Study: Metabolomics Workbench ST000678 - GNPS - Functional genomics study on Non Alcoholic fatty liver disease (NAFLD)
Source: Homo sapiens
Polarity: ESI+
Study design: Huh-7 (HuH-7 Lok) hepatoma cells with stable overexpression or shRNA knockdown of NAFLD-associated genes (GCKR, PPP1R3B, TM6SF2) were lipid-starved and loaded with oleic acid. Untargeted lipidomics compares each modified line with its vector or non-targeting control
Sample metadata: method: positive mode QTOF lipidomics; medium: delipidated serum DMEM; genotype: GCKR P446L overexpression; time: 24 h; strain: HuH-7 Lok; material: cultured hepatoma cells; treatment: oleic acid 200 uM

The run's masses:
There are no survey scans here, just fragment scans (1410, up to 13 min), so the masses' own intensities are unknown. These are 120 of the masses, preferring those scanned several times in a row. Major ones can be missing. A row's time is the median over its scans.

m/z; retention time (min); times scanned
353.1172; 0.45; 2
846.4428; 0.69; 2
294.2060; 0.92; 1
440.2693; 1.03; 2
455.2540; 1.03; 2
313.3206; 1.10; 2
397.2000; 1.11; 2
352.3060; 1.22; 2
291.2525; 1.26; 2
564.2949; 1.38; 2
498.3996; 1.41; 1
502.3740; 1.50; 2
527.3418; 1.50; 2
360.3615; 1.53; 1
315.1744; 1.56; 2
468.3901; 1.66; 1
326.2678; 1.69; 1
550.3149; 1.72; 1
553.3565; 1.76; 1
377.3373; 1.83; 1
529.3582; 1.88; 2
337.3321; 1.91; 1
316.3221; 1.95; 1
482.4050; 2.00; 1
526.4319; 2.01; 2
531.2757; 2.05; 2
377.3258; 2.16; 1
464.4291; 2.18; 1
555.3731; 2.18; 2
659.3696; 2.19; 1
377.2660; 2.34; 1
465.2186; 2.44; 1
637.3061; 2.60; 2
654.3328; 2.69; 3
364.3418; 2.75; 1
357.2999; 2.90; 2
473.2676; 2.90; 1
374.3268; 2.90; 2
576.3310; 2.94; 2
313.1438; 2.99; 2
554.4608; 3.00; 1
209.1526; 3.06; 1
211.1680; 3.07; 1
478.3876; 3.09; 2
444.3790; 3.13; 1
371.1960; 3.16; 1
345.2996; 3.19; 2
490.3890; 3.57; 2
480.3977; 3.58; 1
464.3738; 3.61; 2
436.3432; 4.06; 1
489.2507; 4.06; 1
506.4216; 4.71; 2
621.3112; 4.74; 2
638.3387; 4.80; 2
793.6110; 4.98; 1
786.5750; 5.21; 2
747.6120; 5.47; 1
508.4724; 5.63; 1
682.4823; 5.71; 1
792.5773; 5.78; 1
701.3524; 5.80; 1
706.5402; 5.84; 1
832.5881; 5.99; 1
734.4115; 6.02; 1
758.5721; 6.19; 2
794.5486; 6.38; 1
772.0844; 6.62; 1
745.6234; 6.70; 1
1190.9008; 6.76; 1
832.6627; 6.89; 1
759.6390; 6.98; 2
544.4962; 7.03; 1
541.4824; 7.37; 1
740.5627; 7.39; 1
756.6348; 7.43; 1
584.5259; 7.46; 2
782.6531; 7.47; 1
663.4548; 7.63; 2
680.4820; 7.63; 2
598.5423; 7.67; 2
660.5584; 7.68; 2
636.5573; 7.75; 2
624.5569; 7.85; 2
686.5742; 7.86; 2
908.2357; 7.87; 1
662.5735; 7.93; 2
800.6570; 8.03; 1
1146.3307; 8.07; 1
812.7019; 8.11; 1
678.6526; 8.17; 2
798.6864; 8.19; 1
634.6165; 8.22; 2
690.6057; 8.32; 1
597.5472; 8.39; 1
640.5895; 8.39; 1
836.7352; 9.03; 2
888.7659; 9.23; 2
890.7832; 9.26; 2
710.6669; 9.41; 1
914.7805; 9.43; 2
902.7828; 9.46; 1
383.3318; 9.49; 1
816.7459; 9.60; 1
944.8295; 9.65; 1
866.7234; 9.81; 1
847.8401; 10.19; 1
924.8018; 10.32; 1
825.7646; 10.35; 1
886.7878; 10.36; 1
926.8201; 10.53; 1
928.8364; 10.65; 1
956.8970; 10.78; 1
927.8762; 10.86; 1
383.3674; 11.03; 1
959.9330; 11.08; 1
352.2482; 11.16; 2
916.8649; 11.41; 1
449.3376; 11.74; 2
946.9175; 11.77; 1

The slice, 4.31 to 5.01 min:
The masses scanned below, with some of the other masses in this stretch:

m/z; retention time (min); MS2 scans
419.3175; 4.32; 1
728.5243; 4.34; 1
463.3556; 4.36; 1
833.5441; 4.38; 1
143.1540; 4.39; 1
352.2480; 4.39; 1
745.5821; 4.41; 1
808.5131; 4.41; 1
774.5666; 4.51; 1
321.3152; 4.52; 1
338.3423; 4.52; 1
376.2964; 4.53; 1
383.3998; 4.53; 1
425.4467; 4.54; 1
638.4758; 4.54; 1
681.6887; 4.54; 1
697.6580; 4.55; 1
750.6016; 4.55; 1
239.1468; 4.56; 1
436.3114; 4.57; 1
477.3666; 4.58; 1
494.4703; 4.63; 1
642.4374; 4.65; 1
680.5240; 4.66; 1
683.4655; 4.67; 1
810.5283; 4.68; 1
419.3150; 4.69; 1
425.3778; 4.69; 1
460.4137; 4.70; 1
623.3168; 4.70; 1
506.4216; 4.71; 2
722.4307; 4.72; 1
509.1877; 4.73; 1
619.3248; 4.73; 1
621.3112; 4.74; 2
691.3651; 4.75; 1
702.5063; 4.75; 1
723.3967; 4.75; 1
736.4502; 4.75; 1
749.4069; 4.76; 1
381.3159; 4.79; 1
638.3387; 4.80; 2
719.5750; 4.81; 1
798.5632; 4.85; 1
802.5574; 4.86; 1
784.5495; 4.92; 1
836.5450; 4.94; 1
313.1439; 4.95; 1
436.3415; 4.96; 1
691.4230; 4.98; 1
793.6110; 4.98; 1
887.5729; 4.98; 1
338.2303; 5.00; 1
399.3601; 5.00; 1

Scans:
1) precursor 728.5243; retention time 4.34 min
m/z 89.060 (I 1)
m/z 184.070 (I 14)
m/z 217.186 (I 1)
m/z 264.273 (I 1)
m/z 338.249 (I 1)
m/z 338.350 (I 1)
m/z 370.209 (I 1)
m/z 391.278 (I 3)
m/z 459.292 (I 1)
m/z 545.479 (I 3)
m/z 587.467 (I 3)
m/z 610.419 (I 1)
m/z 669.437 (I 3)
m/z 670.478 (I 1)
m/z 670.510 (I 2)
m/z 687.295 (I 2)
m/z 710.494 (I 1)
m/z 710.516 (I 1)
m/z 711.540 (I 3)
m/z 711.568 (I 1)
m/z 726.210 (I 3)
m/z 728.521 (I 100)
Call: Ion formula probably C40H75NO8P+.

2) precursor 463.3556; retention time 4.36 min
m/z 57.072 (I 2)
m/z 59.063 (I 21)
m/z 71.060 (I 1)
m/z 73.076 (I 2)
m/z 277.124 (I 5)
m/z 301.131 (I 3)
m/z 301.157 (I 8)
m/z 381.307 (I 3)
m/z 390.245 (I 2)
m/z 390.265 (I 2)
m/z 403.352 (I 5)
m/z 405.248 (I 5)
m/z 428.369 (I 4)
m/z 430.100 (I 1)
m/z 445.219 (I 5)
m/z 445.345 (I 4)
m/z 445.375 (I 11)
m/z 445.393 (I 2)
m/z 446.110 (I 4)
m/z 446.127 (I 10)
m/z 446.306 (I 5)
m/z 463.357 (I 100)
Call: Losses from the precursor: H2O to 445.345. Small ions: 73.076 C3H9N2+, 71.060 C3H7N2+. No formula scored well. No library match.

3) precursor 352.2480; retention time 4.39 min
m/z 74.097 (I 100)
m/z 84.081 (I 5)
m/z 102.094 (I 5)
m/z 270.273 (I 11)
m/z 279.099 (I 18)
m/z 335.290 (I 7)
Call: Small ions: 74.097 C4H12N+. Formula candidates: C20H34NO4+, score 0.42. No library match.

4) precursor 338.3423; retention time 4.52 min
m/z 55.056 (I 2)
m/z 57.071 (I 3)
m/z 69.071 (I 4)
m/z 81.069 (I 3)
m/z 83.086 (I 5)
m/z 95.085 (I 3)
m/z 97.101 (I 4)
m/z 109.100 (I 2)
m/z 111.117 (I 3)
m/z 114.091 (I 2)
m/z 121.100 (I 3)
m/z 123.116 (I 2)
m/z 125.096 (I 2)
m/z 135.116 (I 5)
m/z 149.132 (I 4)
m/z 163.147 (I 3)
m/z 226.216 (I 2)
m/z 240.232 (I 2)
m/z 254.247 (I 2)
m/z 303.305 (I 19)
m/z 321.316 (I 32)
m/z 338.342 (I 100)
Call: [M+H]+ of FA 22:1 amide, C22H43NO; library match, given at the level the spectrum supports.
Assigned peaks: 81.069 C6H9+ | 83.086 C6H11+ | 95.085 C7H11+ | 97.101 C7H13+ | 109.100 C8H13+ | 111.117 C8H15+ | 114.091 C6H12NO+ | 121.100 C9H13+ | 123.116 C9H15+ | 125.096 C8H13O+ | 149.132 C11H17+ | 163.147 C12H19+ | 226.216 C14H28NO+ loss of C8H16 | 240.232 C15H30NO+ loss of C7H14 | 254.247 C16H32NO+ loss of C6H12 | 303.305 C22H39+ loss of H2O + NH3 | 321.316 C22H41O+ loss of NH3 | 338.342 precursor

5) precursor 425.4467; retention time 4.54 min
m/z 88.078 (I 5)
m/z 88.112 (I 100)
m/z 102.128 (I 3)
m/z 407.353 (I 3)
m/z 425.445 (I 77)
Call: Small ions: 88.112 C5H14N+. Formula candidates: C27H57N2O+, score 0.35. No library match.

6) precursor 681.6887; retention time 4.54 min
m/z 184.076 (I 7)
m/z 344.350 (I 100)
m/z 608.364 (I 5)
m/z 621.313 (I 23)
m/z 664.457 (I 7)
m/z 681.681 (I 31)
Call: Formula candidates: C43H89N2O3+, score 0.44. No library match.

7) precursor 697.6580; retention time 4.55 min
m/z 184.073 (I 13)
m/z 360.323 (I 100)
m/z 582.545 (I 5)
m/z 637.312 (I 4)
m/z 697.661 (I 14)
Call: Comes out with scan 4, and together they fit one molecule, C22H43NO, as [M+H]+ there and [2M+Na]+ here. So this ion is probably C44H86N2NaO2+.
Assigned peaks: 360.323 C22H43NNaO+ | 697.661 precursor

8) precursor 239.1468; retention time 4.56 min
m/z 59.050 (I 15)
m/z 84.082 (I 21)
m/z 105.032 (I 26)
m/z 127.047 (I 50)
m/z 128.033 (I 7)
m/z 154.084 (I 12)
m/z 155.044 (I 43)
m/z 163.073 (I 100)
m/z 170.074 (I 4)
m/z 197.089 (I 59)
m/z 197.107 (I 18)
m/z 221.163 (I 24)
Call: Small ions: 59.050 C3H7O+. No formula scored well. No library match.

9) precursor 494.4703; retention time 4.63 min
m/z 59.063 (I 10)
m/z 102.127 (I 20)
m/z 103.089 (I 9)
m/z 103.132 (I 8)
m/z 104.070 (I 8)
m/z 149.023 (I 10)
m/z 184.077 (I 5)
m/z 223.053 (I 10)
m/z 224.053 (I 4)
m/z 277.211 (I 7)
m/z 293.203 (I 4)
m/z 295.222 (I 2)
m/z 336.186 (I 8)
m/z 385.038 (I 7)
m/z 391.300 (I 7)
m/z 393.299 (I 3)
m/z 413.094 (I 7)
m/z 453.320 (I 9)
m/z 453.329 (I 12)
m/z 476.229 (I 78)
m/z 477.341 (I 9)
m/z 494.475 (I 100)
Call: Small ions: 104.070 C4H10NO2+, 102.127 C6H16N+. No formula scored well. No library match.

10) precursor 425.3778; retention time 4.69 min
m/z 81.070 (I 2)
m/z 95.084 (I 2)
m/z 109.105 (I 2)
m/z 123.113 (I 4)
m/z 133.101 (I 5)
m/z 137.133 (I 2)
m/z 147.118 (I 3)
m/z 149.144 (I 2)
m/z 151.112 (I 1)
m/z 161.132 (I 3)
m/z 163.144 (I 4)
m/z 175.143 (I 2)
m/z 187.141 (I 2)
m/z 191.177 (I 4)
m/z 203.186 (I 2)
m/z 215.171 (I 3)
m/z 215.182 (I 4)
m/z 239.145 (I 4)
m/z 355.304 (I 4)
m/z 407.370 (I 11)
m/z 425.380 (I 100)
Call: Ion formula C30H49O+; adduct and structure open.

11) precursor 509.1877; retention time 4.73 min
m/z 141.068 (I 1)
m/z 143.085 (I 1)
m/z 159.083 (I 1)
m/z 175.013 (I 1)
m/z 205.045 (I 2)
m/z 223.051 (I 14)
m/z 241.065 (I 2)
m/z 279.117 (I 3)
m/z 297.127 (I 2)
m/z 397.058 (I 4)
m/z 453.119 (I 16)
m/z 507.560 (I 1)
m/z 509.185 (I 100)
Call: Likely metal adduct ion. Confidence 0.66.

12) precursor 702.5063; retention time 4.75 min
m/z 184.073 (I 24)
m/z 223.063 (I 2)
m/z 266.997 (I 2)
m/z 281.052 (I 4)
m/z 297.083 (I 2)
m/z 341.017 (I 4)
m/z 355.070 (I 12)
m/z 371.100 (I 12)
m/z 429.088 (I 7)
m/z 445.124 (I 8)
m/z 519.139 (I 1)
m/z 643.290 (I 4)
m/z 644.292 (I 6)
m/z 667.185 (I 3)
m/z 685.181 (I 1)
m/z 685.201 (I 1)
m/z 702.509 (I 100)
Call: Level 3: PC 30:2 | C38H72NO8P | [M+H]+.
Assigned peaks: 184.073 C5H15NO4P+ | 702.509 precursor

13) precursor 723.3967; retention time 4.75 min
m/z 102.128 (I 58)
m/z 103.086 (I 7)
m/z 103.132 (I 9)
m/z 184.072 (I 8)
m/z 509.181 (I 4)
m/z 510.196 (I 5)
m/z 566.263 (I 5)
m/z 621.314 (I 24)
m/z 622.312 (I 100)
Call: Small ions: 103.086 C4H11N2O+, 102.128 C6H16N+. No formula scored well. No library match.

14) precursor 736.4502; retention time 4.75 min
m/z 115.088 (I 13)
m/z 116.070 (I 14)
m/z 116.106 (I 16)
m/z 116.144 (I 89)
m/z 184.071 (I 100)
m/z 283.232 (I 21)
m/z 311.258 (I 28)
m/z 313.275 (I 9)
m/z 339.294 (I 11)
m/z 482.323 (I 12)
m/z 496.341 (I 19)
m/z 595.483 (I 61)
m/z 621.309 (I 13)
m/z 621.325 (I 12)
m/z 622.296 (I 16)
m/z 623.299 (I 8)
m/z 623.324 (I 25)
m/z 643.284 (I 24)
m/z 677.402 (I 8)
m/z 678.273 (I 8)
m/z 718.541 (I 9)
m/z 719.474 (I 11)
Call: Small ions: 116.144 C7H18N+, 116.070 C5H10NO2+. No formula scored well. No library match.

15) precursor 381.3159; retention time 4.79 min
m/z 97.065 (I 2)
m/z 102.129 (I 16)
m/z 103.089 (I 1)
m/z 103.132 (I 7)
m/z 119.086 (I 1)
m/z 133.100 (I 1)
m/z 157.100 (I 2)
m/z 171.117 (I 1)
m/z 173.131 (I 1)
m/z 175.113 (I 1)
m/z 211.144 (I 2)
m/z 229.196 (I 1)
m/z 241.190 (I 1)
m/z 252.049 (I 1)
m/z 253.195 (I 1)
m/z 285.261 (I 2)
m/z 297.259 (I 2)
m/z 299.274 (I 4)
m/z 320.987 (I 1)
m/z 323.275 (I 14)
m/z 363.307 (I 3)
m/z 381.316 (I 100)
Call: Ion formula probably C27H41O+. This spectrum alone may not be enough to confirm it.

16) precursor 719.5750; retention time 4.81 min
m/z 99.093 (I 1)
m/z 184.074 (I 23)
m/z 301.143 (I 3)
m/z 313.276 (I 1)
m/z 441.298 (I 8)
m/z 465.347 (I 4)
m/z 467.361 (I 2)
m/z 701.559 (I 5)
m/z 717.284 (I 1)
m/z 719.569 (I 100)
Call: Ion formula probably C39H80N2O7P+. A better scan would help confirm this. Confidence 0.73.
Assigned peaks: 184.074 C5H15NO4P+ | 301.143 C18H21O4+ | 441.298 C21H46O7P+ | 465.347 C23H50N2O5P+ | 467.361 C23H52N2O5P+ | 701.559 C39H78N2O6P+ loss of H2O | 719.569 precursor

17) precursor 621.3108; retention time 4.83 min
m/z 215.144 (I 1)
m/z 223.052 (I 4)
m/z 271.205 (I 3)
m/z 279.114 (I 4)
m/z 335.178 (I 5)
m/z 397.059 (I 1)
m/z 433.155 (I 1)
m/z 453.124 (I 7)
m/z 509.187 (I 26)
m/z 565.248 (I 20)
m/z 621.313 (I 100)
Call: Likely formula C33H50O7P2 ([M+H]+, ion C33H51O7P2+). Confidence 0.93.
Assigned peaks: 215.144 C15H19O+ | 223.052 C11H12O3P+ | 271.205 C19H27O+ | 279.114 C15H20O3P+ | 397.059 C17H19O7P2+ | 433.155 C19H31O7P2+ loss of C14H20 | 453.124 C21H27O7P2+ loss of C12H24 | 509.187 C25H35O7P2+ loss of C8H16 | 565.248 C29H43O7P2+ loss of C4H8 | 621.313 precursor

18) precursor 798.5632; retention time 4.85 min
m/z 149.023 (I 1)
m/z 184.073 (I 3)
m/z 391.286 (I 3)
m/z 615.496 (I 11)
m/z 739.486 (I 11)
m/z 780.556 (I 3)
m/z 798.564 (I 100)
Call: Likely the lipid PC 34:1;O (C42H82NO9P, [M+Na]+). Confidence 0.82.
Assigned peaks: 149.023 C8H5O3+ | 739.486 C39H73NaO9P+ loss of C3H9N | 798.564 precursor

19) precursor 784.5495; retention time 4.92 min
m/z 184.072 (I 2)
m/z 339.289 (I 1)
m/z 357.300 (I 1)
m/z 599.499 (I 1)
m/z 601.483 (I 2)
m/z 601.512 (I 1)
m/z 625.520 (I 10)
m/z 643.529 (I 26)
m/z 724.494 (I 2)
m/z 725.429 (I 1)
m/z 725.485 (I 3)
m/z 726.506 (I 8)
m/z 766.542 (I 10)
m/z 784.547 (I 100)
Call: Ion formula probably C43H79NO9P+. Confidence 0.87.
Assigned peaks: 184.072 C5H15NO4P+ | 339.289 C21H39O3+ | 601.483 C38H65O5+ loss of C5H14NO4P | 625.520 C41H69O4+ | 643.529 C41H71O5+ loss of C2H8NO4P | 724.494 C40H71NO8P+ loss of C3H8O | 726.506 C40H73NO8P+ loss of C3H6O | 766.542 C43H77NO8P+ loss of H2O | 784.547 precursor

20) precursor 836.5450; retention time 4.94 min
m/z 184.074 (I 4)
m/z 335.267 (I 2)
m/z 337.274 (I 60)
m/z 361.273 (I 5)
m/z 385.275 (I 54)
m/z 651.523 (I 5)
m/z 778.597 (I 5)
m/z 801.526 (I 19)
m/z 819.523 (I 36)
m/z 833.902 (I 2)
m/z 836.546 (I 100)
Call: Ion formula C46H79NO10P+; adduct and structure open. Confidence 0.99.
Assigned peaks: 184.074 C5H15NO4P+ | 337.274 C21H37O3+ | 361.273 C23H37O3+ | 801.526 C46H76NO8P+• | 836.546 precursor

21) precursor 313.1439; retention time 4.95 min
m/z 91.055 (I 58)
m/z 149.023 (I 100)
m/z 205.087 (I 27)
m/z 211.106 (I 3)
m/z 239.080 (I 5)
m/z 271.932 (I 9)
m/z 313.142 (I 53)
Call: [M+H]+ of C19H20O4; a weak lead is Benzyl butyl phthalate, CCCCOC(=O)c1ccccc1C(=O)OCc1ccccc1 or something close to it. This spectrum alone may not be enough to confirm it. Confidence 0.59.
Assigned peaks: 91.055 C7H7+ | 149.023 C8H5O3+ loss of C11H16O | 313.142 precursor

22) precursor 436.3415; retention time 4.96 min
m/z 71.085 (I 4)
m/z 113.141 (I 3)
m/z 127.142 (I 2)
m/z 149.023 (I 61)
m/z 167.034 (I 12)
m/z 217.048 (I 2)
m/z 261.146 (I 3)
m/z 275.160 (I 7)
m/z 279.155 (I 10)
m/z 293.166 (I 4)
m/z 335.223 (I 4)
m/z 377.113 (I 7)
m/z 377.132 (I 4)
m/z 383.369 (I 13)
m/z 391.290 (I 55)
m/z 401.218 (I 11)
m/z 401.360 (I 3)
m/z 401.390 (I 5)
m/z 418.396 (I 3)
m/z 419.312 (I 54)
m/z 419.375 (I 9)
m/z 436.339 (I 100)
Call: [M+NH4]+ of C26H42O4; a weak lead is Diisononyl phthalate, CC(C)CCCCCCOC(=O)c1ccccc1C(=O)OCCCCCCC(C)C or something close to it.

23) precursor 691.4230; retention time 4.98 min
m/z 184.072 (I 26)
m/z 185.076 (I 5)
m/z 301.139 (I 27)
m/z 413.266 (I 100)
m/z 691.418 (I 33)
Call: Likely formula C40H60O8 ([M+Na]+, ion C40H60NaO8+). Confidence 0.75.
Assigned peaks: 301.139 C16H22NaO4+ | 691.418 precursor

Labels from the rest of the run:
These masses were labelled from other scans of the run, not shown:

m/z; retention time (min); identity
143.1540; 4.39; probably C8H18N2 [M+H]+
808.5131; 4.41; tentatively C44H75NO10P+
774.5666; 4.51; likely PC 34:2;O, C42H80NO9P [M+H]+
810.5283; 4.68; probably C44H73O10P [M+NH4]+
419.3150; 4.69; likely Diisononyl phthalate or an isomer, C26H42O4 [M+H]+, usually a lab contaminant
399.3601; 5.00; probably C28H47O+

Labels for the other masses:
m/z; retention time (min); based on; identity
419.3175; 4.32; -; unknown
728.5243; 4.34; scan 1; tentatively C40H75NO8P+
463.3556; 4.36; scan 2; unknown
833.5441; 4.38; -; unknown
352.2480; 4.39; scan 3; unknown
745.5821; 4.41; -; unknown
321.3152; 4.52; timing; probably [M+H-NH3]+ of the molecule that gives 338.3423 (putatively FA 22:1 amide), usually a lab contaminant
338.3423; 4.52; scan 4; putatively FA 22:1 amide, C22H43NO [M+H]+, usually a lab contaminant
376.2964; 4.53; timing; probably [M+K]+ of the molecule that gives 338.3423 (putatively FA 22:1 amide), usually a lab contaminant
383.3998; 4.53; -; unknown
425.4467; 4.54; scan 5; unknown
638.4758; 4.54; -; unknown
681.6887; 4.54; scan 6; unknown
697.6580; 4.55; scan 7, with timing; probably [2M+Na]+ of the molecule that gives 338.3423 (putatively FA 22:1 amide), usually a lab contaminant
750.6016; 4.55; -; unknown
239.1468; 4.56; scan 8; unknown
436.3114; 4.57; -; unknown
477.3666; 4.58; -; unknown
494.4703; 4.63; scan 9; unknown
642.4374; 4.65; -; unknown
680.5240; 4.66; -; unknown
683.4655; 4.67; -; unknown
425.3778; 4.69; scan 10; probably C30H49O+
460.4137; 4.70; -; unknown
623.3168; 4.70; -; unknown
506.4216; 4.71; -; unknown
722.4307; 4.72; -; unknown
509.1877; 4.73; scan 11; probably a metal adduct ion
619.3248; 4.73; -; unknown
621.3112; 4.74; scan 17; probably C33H50O7P2 [M+H]+
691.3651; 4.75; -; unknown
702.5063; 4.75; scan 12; PC 30:2, C38H72NO8P [M+H]+
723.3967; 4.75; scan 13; unknown
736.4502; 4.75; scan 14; unknown
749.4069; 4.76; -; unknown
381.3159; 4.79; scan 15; tentatively C27H41O+
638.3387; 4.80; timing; probably [M+NH4]+ of the molecule that gives 621.3112 (C33H50O7P2)
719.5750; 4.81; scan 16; tentatively C39H80N2O7P+
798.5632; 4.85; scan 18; likely PC 34:1;O, C42H82NO9P [M+Na]+
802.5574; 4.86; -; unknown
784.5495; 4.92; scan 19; tentatively C43H79NO9P+
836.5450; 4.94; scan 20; C46H79NO10P+
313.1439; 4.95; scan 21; tentatively Benzyl butyl phthalate or an isomer, C19H20O4 [M+H]+, usually a lab contaminant
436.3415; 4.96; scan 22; tentatively Diisononyl phthalate or an isomer, C26H42O4 [M+NH4]+, usually a lab contaminant
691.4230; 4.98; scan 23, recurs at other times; probably C40H60O8 [M+Na]+ (perhaps background, or a peak's tail)
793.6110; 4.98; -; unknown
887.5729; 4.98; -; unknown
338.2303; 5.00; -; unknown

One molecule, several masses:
- At 4.52 min, 4 masses probably come from one molecule, putatively FA 22:1 amide (C22H43NO), usually a lab contaminant: 338.3423 [M+H]+, 376.2964 [M+K]+, 697.6580 [2M+Na]+ and 321.3152 [M+H-NH3]+.
- At 4.74 min, 2 masses probably come from one molecule, C33H50O7P2: 621.3112 [M+H]+ and 638.3387 [M+NH4]+.